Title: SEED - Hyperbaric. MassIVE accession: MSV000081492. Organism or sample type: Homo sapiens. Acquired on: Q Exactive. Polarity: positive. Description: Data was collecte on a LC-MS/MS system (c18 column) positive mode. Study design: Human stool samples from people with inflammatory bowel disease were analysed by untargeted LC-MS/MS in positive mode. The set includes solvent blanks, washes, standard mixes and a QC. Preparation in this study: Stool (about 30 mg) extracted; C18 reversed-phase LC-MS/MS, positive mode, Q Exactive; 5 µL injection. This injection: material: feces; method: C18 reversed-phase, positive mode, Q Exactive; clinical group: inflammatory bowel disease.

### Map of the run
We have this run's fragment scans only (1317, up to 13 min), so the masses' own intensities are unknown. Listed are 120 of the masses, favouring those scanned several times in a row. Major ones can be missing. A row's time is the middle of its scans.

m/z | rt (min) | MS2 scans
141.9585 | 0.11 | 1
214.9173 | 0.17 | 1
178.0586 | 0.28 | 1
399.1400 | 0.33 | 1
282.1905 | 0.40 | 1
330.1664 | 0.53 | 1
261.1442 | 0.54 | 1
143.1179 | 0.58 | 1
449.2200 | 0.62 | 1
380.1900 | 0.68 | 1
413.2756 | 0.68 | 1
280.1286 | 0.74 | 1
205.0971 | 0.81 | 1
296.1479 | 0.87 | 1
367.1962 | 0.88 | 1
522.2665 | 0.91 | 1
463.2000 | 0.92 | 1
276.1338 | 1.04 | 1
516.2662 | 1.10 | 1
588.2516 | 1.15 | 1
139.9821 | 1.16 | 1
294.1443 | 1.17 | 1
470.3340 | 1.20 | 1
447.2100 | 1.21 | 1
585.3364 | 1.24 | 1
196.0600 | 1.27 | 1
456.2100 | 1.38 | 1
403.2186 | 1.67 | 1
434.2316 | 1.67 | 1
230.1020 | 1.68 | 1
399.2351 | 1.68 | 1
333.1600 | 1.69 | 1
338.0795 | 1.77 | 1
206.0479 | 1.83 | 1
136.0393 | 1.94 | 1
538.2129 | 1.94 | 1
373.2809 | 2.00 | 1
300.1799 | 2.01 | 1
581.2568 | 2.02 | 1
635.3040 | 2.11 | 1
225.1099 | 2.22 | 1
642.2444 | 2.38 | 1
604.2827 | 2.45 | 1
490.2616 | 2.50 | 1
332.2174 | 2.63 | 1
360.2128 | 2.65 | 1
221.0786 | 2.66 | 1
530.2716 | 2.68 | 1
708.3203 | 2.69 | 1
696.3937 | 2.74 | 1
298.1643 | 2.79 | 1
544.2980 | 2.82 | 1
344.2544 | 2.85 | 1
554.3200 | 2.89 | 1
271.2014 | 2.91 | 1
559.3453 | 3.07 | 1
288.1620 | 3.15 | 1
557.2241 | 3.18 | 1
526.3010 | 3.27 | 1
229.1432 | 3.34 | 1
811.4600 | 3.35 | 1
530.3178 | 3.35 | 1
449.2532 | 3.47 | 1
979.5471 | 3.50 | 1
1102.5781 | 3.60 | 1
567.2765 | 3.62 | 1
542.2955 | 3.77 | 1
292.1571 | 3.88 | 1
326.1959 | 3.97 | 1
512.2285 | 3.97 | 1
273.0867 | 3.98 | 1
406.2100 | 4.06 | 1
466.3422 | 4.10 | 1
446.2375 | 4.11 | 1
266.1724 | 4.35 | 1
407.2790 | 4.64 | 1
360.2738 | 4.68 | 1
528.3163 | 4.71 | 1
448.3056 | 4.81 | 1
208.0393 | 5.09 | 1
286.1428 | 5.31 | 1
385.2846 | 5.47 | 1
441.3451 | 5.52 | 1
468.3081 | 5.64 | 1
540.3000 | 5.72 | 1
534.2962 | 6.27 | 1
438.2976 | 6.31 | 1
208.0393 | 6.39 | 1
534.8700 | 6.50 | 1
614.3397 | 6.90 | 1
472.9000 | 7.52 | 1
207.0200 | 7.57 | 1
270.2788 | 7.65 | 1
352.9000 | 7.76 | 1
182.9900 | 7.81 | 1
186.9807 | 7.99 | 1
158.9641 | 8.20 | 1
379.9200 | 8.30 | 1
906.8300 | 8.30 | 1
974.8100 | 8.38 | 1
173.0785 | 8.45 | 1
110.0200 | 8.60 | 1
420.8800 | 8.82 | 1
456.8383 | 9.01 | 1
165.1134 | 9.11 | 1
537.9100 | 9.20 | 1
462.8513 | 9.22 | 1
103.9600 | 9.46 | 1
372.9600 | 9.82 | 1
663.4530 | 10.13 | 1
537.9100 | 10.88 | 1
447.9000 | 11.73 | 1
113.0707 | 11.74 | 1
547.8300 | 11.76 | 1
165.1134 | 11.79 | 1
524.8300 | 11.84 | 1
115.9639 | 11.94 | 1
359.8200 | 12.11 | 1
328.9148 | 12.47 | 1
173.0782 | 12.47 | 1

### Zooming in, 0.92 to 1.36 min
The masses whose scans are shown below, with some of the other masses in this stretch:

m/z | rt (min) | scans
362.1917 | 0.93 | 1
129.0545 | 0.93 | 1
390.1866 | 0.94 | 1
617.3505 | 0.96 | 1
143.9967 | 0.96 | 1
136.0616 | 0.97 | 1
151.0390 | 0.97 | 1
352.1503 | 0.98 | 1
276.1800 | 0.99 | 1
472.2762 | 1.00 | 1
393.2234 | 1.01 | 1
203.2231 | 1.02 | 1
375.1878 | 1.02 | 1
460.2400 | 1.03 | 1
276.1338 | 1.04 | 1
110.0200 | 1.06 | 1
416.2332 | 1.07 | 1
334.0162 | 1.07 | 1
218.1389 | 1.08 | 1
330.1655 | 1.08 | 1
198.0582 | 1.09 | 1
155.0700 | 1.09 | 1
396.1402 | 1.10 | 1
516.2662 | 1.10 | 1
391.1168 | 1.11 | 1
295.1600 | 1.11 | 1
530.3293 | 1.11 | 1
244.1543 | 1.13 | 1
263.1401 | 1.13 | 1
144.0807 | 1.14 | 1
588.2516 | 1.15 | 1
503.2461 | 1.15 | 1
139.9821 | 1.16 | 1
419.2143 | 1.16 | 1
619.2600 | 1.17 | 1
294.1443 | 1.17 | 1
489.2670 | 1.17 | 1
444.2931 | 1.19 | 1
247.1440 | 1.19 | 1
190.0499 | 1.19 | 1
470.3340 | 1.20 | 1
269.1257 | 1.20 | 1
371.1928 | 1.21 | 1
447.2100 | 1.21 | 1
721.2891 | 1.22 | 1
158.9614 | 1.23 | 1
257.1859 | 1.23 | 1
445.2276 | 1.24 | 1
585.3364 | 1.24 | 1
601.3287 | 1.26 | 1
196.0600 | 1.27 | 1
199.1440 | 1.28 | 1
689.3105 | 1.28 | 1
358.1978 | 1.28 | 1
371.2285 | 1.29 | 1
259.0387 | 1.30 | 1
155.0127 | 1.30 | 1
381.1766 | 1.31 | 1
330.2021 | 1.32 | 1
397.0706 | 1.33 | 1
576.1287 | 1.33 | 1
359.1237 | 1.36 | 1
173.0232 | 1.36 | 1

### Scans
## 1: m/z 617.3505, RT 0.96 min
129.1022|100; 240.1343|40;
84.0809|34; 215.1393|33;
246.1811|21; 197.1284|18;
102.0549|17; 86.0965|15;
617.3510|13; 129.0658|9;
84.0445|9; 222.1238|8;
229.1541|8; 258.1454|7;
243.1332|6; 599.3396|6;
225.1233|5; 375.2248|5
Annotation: Tentative formulas, best first: C27H49N6O10+, score 0.48. Fragments with one fitting formula: 129.1022 C6H13N2O+, 129.0658 C5H9N2O2+, 102.0549 C4H8NO2+, 86.0965 C5H12N+, 84.0809 C5H10N+, 84.0445 C4H6NO+. Possible markers: 86.0965 (leucine or isoleucine immonium), 84.0809 (lysine or pipecolate immonium).

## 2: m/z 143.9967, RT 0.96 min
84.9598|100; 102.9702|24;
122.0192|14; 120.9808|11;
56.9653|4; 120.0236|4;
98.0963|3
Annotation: Reads as inorganic or metal-containing ion.

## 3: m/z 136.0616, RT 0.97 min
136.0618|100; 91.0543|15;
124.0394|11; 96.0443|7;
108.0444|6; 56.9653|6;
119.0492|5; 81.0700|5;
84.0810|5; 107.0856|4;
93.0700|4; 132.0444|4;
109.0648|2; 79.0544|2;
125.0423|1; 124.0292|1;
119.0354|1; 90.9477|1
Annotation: Best ion formula, uncertain: C5H6N5+.

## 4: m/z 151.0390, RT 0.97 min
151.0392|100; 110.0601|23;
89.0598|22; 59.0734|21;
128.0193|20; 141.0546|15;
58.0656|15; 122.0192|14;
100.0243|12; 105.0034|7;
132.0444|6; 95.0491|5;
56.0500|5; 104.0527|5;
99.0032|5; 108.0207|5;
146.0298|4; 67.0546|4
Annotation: Best ion formula, uncertain: C8H7O3+. Possibly formed in the source. Much of the strong signal is not assigned to this ion.

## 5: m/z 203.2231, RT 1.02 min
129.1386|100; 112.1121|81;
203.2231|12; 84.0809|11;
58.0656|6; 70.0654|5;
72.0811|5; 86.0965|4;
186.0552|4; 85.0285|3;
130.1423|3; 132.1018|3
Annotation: Spermine, C10H26N4, [M+H]+, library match (level 2). SMILES NCCCNCCCCNCCCN. Class: Organic nitrogen compounds / Organonitrogen compounds.
Peak formulas, by exact mass:
- 58.0656 C3H8N+
- 70.0654 C4H8N+
- 72.0811 C4H10N+
- 84.0809 C5H10N+
- 129.1386 C7H17N2+ (*CCCCNCCCN)
- 203.2231 precursor

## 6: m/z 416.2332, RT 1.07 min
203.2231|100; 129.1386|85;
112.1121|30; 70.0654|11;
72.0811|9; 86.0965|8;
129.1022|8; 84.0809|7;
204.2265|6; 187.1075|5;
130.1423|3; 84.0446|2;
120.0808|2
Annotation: Fragments with one fitting formula: 129.1386 C7H17N2+, 129.1022 C6H13N2O+, 112.1121 C7H14N+, 86.0965 C5H12N+, 84.0809 C5H10N+, 72.0811 C4H10N+, 70.0654 C4H8N+.

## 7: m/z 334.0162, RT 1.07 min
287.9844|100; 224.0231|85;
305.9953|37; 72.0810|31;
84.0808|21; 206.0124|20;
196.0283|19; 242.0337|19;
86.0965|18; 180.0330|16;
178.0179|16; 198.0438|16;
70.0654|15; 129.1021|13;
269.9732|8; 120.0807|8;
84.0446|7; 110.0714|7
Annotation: Fragments with one fitting formula: 129.1021 C6H13N2O+, 120.0807 C8H10N+, 110.0714 C5H8N3+, 86.0965 C5H12N+, 84.0808 C5H10N+, 84.0446 C4H6NO+, 72.0810 C4H10N+, 70.0654 C4H8N+. Possible markers: 86.0965 (leucine or isoleucine immonium), 84.0808 (lysine or pipecolate immonium).

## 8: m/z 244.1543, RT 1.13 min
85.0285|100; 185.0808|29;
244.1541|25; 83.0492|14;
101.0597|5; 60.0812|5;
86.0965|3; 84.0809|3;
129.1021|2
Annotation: C12H22NO4, seen as [M]+: CAR 5:1. Class: acylcarnitine.
Peak formulas, by exact mass:
- 60.0812 C3H10N+
- 83.0492 C5H7O+
- 85.0285 C4H5O2+
- 101.0597 C5H9O2+
- 185.0808 C9H13O4+ (loss of C3H9N)
- 244.1541 precursor

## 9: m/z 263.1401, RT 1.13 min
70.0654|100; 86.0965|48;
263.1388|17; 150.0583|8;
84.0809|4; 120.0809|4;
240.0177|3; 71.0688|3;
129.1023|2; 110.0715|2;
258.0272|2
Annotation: The ion is C14H19N2O3+. Possibly formed in the source.
Peak formulas, by exact mass:
- 70.0654 C4H8N+
- 84.0809 C5H10N+
- 86.0965 C5H12N+
- 263.1388 precursor

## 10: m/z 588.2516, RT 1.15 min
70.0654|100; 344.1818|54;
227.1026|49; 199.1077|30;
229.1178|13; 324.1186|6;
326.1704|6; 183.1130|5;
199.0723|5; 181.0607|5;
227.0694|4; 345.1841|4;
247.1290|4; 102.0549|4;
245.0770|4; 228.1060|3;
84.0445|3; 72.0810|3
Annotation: Ion C24H38N5O12+, likely [M+H]+ of C24H37N5O12; structure open. Class: Polypeptides.
Peak formulas, by exact mass:
- 70.0654 C4H8N+
- 102.0549 C4H8NO2+
- 181.0607 C8H9N2O3+
- 183.1130 C9H15N2O2+
- 199.0723 C8H11N2O4+
- 199.1077 C9H15N2O3+
- 227.0694 C14H11O3+
- 227.1026 C10H15N2O4+
- 229.1178 C10H17N2O4+
- 245.0770 C9H13N2O6+
- 247.1290 C10H19N2O5+
- 324.1186 C14H18N3O6+
- 326.1704 C15H24N3O5+
- 344.1818 C15H26N3O6+
Ranked candidates for C24H37N5O12 [M+H]+:
- CC(C)C(NC(=O)C(CCC(=O)O)NC(=O)C1CCCN1C(=O)C(CC(=O)O)NC(=O)C(N)CCC(=O)O)C(=O)O (in silico) (0.17)
- other (0.83)

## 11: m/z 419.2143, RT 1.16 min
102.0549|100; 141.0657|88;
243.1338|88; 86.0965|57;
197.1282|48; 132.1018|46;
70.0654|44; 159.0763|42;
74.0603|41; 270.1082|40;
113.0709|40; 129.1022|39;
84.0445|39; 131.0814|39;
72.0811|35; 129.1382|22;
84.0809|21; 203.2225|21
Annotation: Ion C17H31N4O8+, likely [M+H]+ of C17H30N4O8; structure open.
Peak formulas, by exact mass:
- 70.0654 C4H8N+
- 72.0811 C4H10N+
- 74.0603 C3H8NO+
- 84.0445 C4H6NO+
- 84.0809 C5H10N+
- 86.0965 C5H12N+
- 102.0549 C4H8NO2+
- 113.0709 C5H9N2O+
- 129.1022 C6H13N2O+
- 129.1382 C7H17N2+
- 131.0814 C5H11N2O2+
- 132.1018 C6H14NO2+
- 141.0657 C6H9N2O2+
- 159.0763 C6H11N2O3+
- 197.1282 C10H17N2O2+
- 203.2225 C10H27N4+
- 243.1338 C11H19N2O4+
- 270.1082 C11H16N3O5+

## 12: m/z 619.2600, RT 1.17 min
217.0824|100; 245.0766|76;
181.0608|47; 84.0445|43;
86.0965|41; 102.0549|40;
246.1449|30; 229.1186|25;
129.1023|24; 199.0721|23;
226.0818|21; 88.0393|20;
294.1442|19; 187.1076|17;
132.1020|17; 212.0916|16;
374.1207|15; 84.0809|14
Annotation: Fragments with one fitting formula: 132.1020 C6H14NO2+, 129.1023 C6H13N2O+, 102.0549 C4H8NO2+, 88.0393 C3H6NO2+, 86.0965 C5H12N+, 84.0809 C5H10N+, 84.0445 C4H6NO+. Possible markers: 86.0965 (leucine or isoleucine immonium), 84.0445 (glutamate or glutamine fragment).

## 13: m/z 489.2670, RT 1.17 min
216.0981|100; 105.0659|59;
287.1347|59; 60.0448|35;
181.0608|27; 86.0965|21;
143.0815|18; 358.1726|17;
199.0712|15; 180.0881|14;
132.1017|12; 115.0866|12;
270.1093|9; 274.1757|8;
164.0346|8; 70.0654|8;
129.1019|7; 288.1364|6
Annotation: Fragments with one fitting formula: 143.0815 C6H11N2O2+, 132.1017 C6H14NO2+, 115.0866 C5H11N2O+, 105.0659 C3H9N2O2+, 86.0965 C5H12N+, 70.0654 C4H8N+, 60.0448 C2H6NO+. Possible markers: 86.0965 (leucine or isoleucine immonium).

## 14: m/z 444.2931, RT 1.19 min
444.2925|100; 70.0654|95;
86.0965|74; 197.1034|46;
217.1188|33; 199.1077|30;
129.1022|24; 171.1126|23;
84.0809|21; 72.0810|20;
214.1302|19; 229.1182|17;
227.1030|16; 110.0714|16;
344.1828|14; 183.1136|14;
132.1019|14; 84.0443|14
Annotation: Ion C19H38N7O5+, likely [M+H]+ of C19H37N7O5; structure open.
Peak formulas, by exact mass:
- 70.0654 C4H8N+
- 72.0810 C4H10N+
- 84.0443 C4H6NO+
- 84.0809 C5H10N+
- 86.0965 C5H12N+
- 110.0714 C5H8N3+
- 129.1022 C6H13N2O+
- 132.1019 C6H14NO2+
- 171.1126 C8H15N2O2+
- 183.1136 C9H15N2O2+
- 197.1034 C8H13N4O2+
- 199.1077 C9H15N2O3+
- 214.1302 C8H16N5O2+
- 227.1030 C10H15N2O4+
- 229.1182 C10H17N2O4+
- 444.2925 precursor

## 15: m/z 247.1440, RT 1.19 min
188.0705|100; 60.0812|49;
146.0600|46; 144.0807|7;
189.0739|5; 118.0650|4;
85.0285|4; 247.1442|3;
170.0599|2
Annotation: Hypaphorine, C14H18N2O2, [M+H]+, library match (level 2). SMILES C[N+](C)(C)C(Cc1c[nH]c2ccccc12)C(=O)[O-].
Peak formulas, by exact mass:
- 60.0812 C3H10N+ protonated trimethylamine
- 118.0650 C8H8N+ (*c1c[nH]c2ccccc12)
- 144.0807 C10H10N+
- 146.0600 C9H8NO+
- 170.0599 C11H8NO+
- 188.0705 C11H10NO2+ (loss of C3H9N)
- 247.1442 precursor

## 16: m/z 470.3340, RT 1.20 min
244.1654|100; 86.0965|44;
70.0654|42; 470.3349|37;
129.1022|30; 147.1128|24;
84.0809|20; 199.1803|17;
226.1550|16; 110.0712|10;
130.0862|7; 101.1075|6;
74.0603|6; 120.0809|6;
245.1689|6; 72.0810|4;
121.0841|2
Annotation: The ion is C23H44N5O5+.
Peak formulas, by exact mass:
- 70.0654 C4H8N+
- 74.0603 C3H8NO+
- 84.0809 C5H10N+
- 86.0965 C5H12N+
- 101.1075 C5H13N2+
- 110.0712 C5H8N3+
- 120.0809 C8H10N+
- 129.1022 C6H13N2O+
- 130.0862 C6H12NO2+
- 147.1128 C6H15N2O2+
- 199.1803 C11H23N2O+
- 226.1550 C11H20N3O2+
- 244.1654 C11H22N3O3+
- 470.3349 precursor

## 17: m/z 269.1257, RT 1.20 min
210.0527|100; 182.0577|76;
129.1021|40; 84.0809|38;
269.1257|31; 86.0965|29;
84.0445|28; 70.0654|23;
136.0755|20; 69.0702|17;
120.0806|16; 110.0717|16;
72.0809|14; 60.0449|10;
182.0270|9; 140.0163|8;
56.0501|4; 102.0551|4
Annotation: Appears at about the same time as scan 15, and together they fit one molecule, C14H18N2O2, as [M+H]+ there and [M+Na]+ here. So this ion is probably C14H18N2NaO2+.
Peak formulas, by exact mass:
- 56.0501 C3H6N+
- 60.0449 C2H6NO+
- 69.0702 C5H9+
- 70.0654 C4H8N+
- 72.0809 C4H10N+
- 84.0445 C4H6NO+
- 84.0809 C5H10N+
- 86.0965 C5H12N+
- 120.0806 C8H10N+
- 129.1021 C6H13N2O+
- 136.0755 C8H10NO+
- 182.0577 C10H9NNaO+ (loss of C4H9NO)
- 210.0527 C11H9NNaO2+ (loss of C3H9N)
- 269.1257 precursor

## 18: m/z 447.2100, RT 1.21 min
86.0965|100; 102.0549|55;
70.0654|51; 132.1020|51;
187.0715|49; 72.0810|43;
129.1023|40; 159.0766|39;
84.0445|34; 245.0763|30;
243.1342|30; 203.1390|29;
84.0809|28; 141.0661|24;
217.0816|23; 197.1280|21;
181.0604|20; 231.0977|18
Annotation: Ion C18H31N4O9+, likely [M+H]+ of C18H30N4O9; structure open. Class: Polypeptides.
Peak formulas, by exact mass:
- 70.0654 C4H8N+
- 72.0810 C4H10N+
- 84.0445 C4H6NO+
- 84.0809 C5H10N+
- 86.0965 C5H12N+
- 102.0549 C4H8NO2+
- 129.1023 C6H13N2O+
- 132.1020 C6H14NO2+
- 141.0661 C6H9N2O2+
- 159.0766 C6H11N2O3+
- 181.0604 C8H9N2O3+
- 187.0715 C7H11N2O4+
- 197.1280 C10H17N2O2+
- 203.1390 C9H19N2O3+
- 217.0816 C8H13N2O5+
- 231.0977 C9H15N2O5+
- 243.1342 C11H19N2O4+
- 245.0763 C9H13N2O6+

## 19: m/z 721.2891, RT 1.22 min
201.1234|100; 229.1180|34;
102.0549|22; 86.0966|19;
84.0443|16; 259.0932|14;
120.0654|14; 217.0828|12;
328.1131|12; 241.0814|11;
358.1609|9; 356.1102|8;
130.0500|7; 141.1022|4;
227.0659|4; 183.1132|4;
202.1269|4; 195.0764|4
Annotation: Fragments with one fitting formula: 130.0500 C5H8NO3+, 120.0654 C4H10NO3+, 102.0549 C4H8NO2+, 86.0966 C5H12N+, 84.0443 C4H6NO+. Possible markers: 86.0966 (leucine or isoleucine immonium), 84.0443 (glutamate or glutamine fragment).

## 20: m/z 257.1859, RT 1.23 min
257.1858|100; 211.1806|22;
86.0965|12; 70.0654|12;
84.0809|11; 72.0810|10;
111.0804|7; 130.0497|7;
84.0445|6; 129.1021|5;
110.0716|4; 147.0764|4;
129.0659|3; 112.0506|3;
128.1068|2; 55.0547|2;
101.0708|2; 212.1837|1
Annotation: Ion C13H25N2O3+, likely [M+H]+ of C13H24N2O3; structure open.
Peak formulas, by exact mass:
- 55.0547 C4H7+
- 70.0654 C4H8N+
- 72.0810 C4H10N+
- 84.0445 C4H6NO+
- 84.0809 C5H10N+
- 86.0965 C5H12N+
- 101.0708 C4H9N2O+
- 111.0804 C7H11O+
- 128.1068 C7H14NO+
- 129.0659 C5H9N2O2+
- 129.1021 C6H13N2O+
- 130.0497 C5H8NO3+
- 147.0764 C5H11N2O3+
- 211.1806 C12H23N2O+ (loss of CH2O2)
- 257.1858 precursor
Ranked candidates for C13H24N2O3 [M+H]+:
- CCCCC=CC(=O)NC(CCCCN)C(=O)O (in silico) (0.19)
- 2-amino-6-(cyclohexanecarbonylamino)hexanoic acid, NC(CCCCNC(=O)C1CCCCC1)C(=O)O (0.04)
- other (0.77)

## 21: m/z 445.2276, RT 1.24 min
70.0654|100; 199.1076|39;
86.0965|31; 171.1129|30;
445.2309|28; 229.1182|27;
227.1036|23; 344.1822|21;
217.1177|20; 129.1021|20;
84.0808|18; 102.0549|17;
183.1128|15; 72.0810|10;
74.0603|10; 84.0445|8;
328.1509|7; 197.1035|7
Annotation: Ion C19H33N4O8+, likely [M+H]+ of C19H32N4O8; structure open. Class: Polypeptides.
Peak formulas, by exact mass:
- 70.0654 C4H8N+
- 72.0810 C4H10N+
- 74.0603 C3H8NO+
- 84.0445 C4H6NO+
- 84.0808 C5H10N+
- 86.0965 C5H12N+
- 102.0549 C4H8NO2+
- 129.1021 C6H13N2O+
- 171.1129 C8H15N2O2+
- 183.1128 C9H15N2O2+
- 197.1035 C8H13N4O2+
- 199.1076 C9H15N2O3+
- 217.1177 C9H17N2O4+
- 227.1036 C10H15N2O4+
- 229.1182 C10H17N2O4+
- 328.1509 C14H22N3O6+
- 344.1822 C15H26N3O6+
- 445.2309 precursor
Ranked candidates for C19H32N4O8 [M+H]+:
- CC(C)C(NC(=O)C(CCC(=O)O)NC(=O)C1CCCN1C(=O)C(N)C(C)O)C(=O)O (in silico) (0.17)
- other (0.83)

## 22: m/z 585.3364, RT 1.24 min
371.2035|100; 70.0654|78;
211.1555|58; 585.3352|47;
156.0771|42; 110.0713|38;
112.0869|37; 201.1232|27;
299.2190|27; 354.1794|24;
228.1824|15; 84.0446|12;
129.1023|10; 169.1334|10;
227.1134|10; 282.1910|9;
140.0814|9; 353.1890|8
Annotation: Ion C25H45N8O8+, likely [M+H]+ of C25H44N8O8; structure open.
Peak formulas, by exact mass:
- 70.0654 C4H8N+
- 84.0446 C4H6NO+
- 110.0713 C5H8N3+
- 112.0869 C5H10N3+
- 129.1023 C6H13N2O+
- 140.0814 C6H10N3O+
- 156.0771 C6H10N3O2+
- 169.1334 C9H17N2O+
- 201.1232 C9H17N2O3+
- 211.1555 C10H19N4O+
- 228.1824 C10H22N5O+
- 282.1910 C12H28NO6+
- 299.2190 C13H27N6O2+
- 353.1890 C10H25N8O6+
- 354.1794 C17H26N2O6+•
- 371.2035 C15H27N6O5+
- 585.3352 precursor

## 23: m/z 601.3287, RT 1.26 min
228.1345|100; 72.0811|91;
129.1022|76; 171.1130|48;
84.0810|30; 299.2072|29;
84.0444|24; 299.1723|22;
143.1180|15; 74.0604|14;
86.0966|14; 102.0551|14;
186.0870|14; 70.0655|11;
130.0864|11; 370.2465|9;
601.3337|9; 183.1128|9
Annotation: Fragments with one fitting formula: 171.1130 C8H15N2O2+, 143.1180 C7H15N2O+, 130.0864 C6H12NO2+, 129.1022 C6H13N2O+, 102.0551 C4H8NO2+, 86.0966 C5H12N+, 84.0810 C5H10N+, 84.0444 C4H6NO+, 74.0604 C3H8NO+, 72.0811 C4H10N+, 70.0655 C4H8N+. Possible markers: 84.0810 (lysine or pipecolate immonium), 84.0444 (glutamate or glutamine fragment).

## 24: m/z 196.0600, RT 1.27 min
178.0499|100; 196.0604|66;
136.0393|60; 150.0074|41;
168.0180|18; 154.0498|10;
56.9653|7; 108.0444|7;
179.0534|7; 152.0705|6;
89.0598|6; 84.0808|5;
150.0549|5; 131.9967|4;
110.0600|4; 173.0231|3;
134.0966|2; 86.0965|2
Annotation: Likely N-Acetyl Mesalazine, CC(=O)Nc1ccc(O)c(C(=O)O)c1 or a close isomer (C9H9NO4, [M+H]+). Class: Benzene and substituted derivatives.
Peak formulas, by exact mass:
- 108.0444 C6H6NO+ (loss of C3H4O3)
- 136.0393 C7H6NO2+ (loss of C2H4O2)
- 150.0549 C8H8NO2+ (loss of CH2O2)
- 152.0705 C8H10NO2+ (loss of CO2)
- 154.0498 C7H8NO3+ (loss of C2H2O)
- 178.0499 C9H8NO3+ (loss of H2O)
- 196.0604 precursor
Ranked candidates for C9H9NO4 [M+H]+:
- N-Acetyl Mesalazine, CC(=O)Nc1ccc(O)c(C(=O)O)c1 (0.48)
- other (0.52)

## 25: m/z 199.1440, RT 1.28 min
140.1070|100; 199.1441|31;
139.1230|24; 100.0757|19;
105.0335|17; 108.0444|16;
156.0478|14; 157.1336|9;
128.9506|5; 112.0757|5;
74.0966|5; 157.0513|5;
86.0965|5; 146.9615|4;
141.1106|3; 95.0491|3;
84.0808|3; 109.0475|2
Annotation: Ion C10H19N2O2+, likely [M+H]+ of C10H18N2O2; structure open. A better scan would help confirm this.
Peak formulas, by exact mass:
- 74.0966 C4H12N+
- 86.0965 C5H12N+
- 100.0757 C5H10NO+ (loss of C5H9NO)
- 105.0335 C7H5O+
- 108.0444 C6H6NO+
- 112.0757 C6H10NO+ (loss of C4H9NO)
- 139.1230 C8H15N2+ (loss of C2H4O2)
- 140.1070 C8H14NO+ (loss of C2H5NO)
- 157.1336 C8H17N2O+ (loss of C2H2O)
- 199.1441 precursor

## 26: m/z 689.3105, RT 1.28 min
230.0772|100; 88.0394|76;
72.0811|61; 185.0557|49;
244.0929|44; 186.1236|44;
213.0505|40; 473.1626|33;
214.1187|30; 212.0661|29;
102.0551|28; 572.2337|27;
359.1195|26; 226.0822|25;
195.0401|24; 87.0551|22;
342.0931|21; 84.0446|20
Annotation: Fragments with one fitting formula: 102.0551 C4H8NO2+, 88.0394 C3H6NO2+, 87.0551 C3H7N2O+, 84.0446 C4H6NO+, 72.0811 C4H10N+. Possible markers: 84.0446 (glutamate or glutamine fragment).

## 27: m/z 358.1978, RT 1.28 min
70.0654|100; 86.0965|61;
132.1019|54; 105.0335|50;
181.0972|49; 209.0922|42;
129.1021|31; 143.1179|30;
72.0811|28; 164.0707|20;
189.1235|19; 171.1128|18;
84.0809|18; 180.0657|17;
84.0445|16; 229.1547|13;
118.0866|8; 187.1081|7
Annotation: Ion C16H28N3O6+, likely [M+H]+ of C16H27N3O6; structure open.
Peak formulas, by exact mass:
- 70.0654 C4H8N+
- 72.0811 C4H10N+
- 84.0445 C4H6NO+
- 84.0809 C5H10N+
- 86.0965 C5H12N+
- 105.0335 C7H5O+
- 118.0866 C5H12NO2+
- 129.1021 C6H13N2O+
- 132.1019 C6H14NO2+
- 143.1179 C7H15N2O+
- 164.0707 C9H10NO2+
- 171.1128 C8H15N2O2+
- 180.0657 C9H10NO3+
- 181.0972 C9H13N2O2+
- 187.1081 C8H15N2O3+
- 189.1235 C8H17N2O3+
- 209.0922 C10H13N2O3+
- 229.1547 C11H21N2O3+
Ranked candidates for C16H27N3O6 [M+H]+:
- Glu-Pro-Ile, CCC(C)C(NC(=O)C1CCCN1C(=O)C(N)CCC(=O)O)C(=O)O (0.14)
- Glu-Pro-Leu, CC(C)CC(NC(=O)C1CCCN1C(=O)C(N)CCC(=O)O)C(=O)O (0.08)
- Glu-Ile-Pro, CCC(C)C(NC(=O)C(N)CCC(=O)O)C(=O)N1CCCC1C(=O)O (0.06)
- other (0.72)

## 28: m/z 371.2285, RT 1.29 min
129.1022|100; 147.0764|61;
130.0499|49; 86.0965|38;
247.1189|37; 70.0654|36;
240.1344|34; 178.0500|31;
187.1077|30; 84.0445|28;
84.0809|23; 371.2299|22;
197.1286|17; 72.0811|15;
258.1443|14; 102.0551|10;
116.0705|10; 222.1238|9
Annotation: The ion is C17H31N4O5+.
Peak formulas, by exact mass:
- 70.0654 C4H8N+
- 72.0811 C4H10N+
- 84.0445 C4H6NO+
- 84.0809 C5H10N+
- 86.0965 C5H12N+
- 102.0551 C4H8NO2+
- 116.0705 C5H10NO2+
- 129.1022 C6H13N2O+
- 130.0499 C5H8NO3+
- 147.0764 C5H11N2O3+
- 178.0500 C9H8NO3+
- 187.1077 C8H15N2O3+
- 197.1286 C10H17N2O2+
- 222.1238 C11H16N3O2+
- 240.1344 C11H18N3O3+
- 258.1443 C11H20N3O4+
- 371.2299 precursor

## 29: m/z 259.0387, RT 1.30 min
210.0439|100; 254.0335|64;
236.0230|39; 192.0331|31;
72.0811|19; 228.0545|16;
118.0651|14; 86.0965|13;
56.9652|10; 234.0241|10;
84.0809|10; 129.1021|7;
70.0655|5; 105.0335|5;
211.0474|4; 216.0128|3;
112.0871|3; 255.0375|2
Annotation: Probably not a sample metabolite as such: calcium adduct ion, CaC11H11N2O3+.

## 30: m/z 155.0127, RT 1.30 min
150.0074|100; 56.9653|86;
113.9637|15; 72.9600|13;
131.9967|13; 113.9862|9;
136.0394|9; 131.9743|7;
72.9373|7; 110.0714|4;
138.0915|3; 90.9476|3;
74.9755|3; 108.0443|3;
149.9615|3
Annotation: Probably not a sample metabolite as such: calcium adduct ion, CaC4H7N2O2+.

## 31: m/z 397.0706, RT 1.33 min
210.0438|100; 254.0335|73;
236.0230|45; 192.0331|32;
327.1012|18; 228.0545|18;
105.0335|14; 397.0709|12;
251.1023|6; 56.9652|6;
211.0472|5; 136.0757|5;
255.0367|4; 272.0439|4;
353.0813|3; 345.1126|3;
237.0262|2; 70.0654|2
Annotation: Tentative formulas, best first: C16H17N2O8S+, score 0.28.

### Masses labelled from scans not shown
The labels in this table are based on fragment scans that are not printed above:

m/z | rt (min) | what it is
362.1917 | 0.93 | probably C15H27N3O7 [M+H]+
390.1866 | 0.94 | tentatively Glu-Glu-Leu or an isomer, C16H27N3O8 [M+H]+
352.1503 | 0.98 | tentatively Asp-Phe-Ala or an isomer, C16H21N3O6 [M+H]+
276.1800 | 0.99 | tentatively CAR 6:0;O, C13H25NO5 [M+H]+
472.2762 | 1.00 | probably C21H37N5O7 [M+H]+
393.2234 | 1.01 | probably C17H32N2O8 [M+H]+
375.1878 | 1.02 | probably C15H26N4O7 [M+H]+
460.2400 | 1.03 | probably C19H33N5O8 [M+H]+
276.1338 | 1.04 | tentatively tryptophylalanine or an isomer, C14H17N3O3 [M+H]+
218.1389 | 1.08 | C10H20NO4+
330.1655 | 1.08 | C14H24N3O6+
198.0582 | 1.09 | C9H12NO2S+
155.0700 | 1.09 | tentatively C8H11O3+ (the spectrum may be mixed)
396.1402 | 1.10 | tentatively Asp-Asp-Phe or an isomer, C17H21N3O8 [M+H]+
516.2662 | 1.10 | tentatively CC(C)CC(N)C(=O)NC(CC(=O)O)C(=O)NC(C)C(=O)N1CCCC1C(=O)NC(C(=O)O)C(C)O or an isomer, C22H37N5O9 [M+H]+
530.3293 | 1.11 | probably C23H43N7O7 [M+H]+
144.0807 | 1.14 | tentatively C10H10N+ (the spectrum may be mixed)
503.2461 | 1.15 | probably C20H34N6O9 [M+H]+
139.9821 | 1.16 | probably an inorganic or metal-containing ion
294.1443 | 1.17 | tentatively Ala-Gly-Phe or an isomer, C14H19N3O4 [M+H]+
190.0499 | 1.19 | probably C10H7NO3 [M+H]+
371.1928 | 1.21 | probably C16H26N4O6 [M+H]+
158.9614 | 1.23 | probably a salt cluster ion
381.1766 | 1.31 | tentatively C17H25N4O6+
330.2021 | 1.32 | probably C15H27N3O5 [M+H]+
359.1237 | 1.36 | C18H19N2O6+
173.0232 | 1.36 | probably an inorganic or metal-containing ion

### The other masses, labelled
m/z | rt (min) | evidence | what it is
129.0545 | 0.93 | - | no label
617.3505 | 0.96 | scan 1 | no label
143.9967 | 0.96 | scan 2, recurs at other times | probably an inorganic or metal-containing ion (perhaps background, or a peak's tail)
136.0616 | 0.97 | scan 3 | tentatively C5H6N5+
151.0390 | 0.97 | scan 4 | tentatively C8H7O3+ (the spectrum may be mixed)
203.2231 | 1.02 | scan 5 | putatively Spermine, C10H26N4 [M+H]+
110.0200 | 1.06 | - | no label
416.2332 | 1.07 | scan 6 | no label
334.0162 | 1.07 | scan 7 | no label
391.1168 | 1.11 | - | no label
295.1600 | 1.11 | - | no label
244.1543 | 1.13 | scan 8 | putatively CAR 5:1, C12H22NO4 [M]+
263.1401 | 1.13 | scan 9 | probably C14H19N2O3+
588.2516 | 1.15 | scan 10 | probably C24H37N5O12 [M+H]+
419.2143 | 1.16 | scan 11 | probably C17H30N4O8 [M+H]+
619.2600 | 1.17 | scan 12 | no label
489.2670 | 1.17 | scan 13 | no label
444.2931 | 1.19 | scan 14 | probably C19H37N7O5 [M+H]+
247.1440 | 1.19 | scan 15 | putatively Hypaphorine, C14H18N2O2 [M+H]+
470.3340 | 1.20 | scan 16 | C23H44N5O5+
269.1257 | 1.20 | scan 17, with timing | probably [M+Na]+ of the molecule that gives 247.1440 (putatively Hypaphorine)
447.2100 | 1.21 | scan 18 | probably C18H30N4O9 [M+H]+
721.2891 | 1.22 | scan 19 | no label
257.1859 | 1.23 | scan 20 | probably C13H24N2O3 [M+H]+
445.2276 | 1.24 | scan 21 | probably C19H32N4O8 [M+H]+
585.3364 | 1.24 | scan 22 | probably C25H44N8O8 [M+H]+
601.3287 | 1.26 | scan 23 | no label
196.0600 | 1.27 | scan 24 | likely N-Acetyl Mesalazine or an isomer, C9H9NO4 [M+H]+
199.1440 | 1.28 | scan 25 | probably C10H18N2O2 [M+H]+
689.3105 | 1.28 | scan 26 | no label
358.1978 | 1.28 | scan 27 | probably C16H27N3O6 [M+H]+
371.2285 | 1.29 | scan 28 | C17H31N4O5+
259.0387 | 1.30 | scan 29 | probably a calcium adduct ion
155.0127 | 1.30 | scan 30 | probably a calcium adduct ion
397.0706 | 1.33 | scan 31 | no label
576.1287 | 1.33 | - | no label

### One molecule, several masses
- At 1.19 min, 2 masses probably come from one molecule, putatively Hypaphorine (C14H18N2O2): 247.1440 [M+H]+ and 269.1257 [M+Na]+.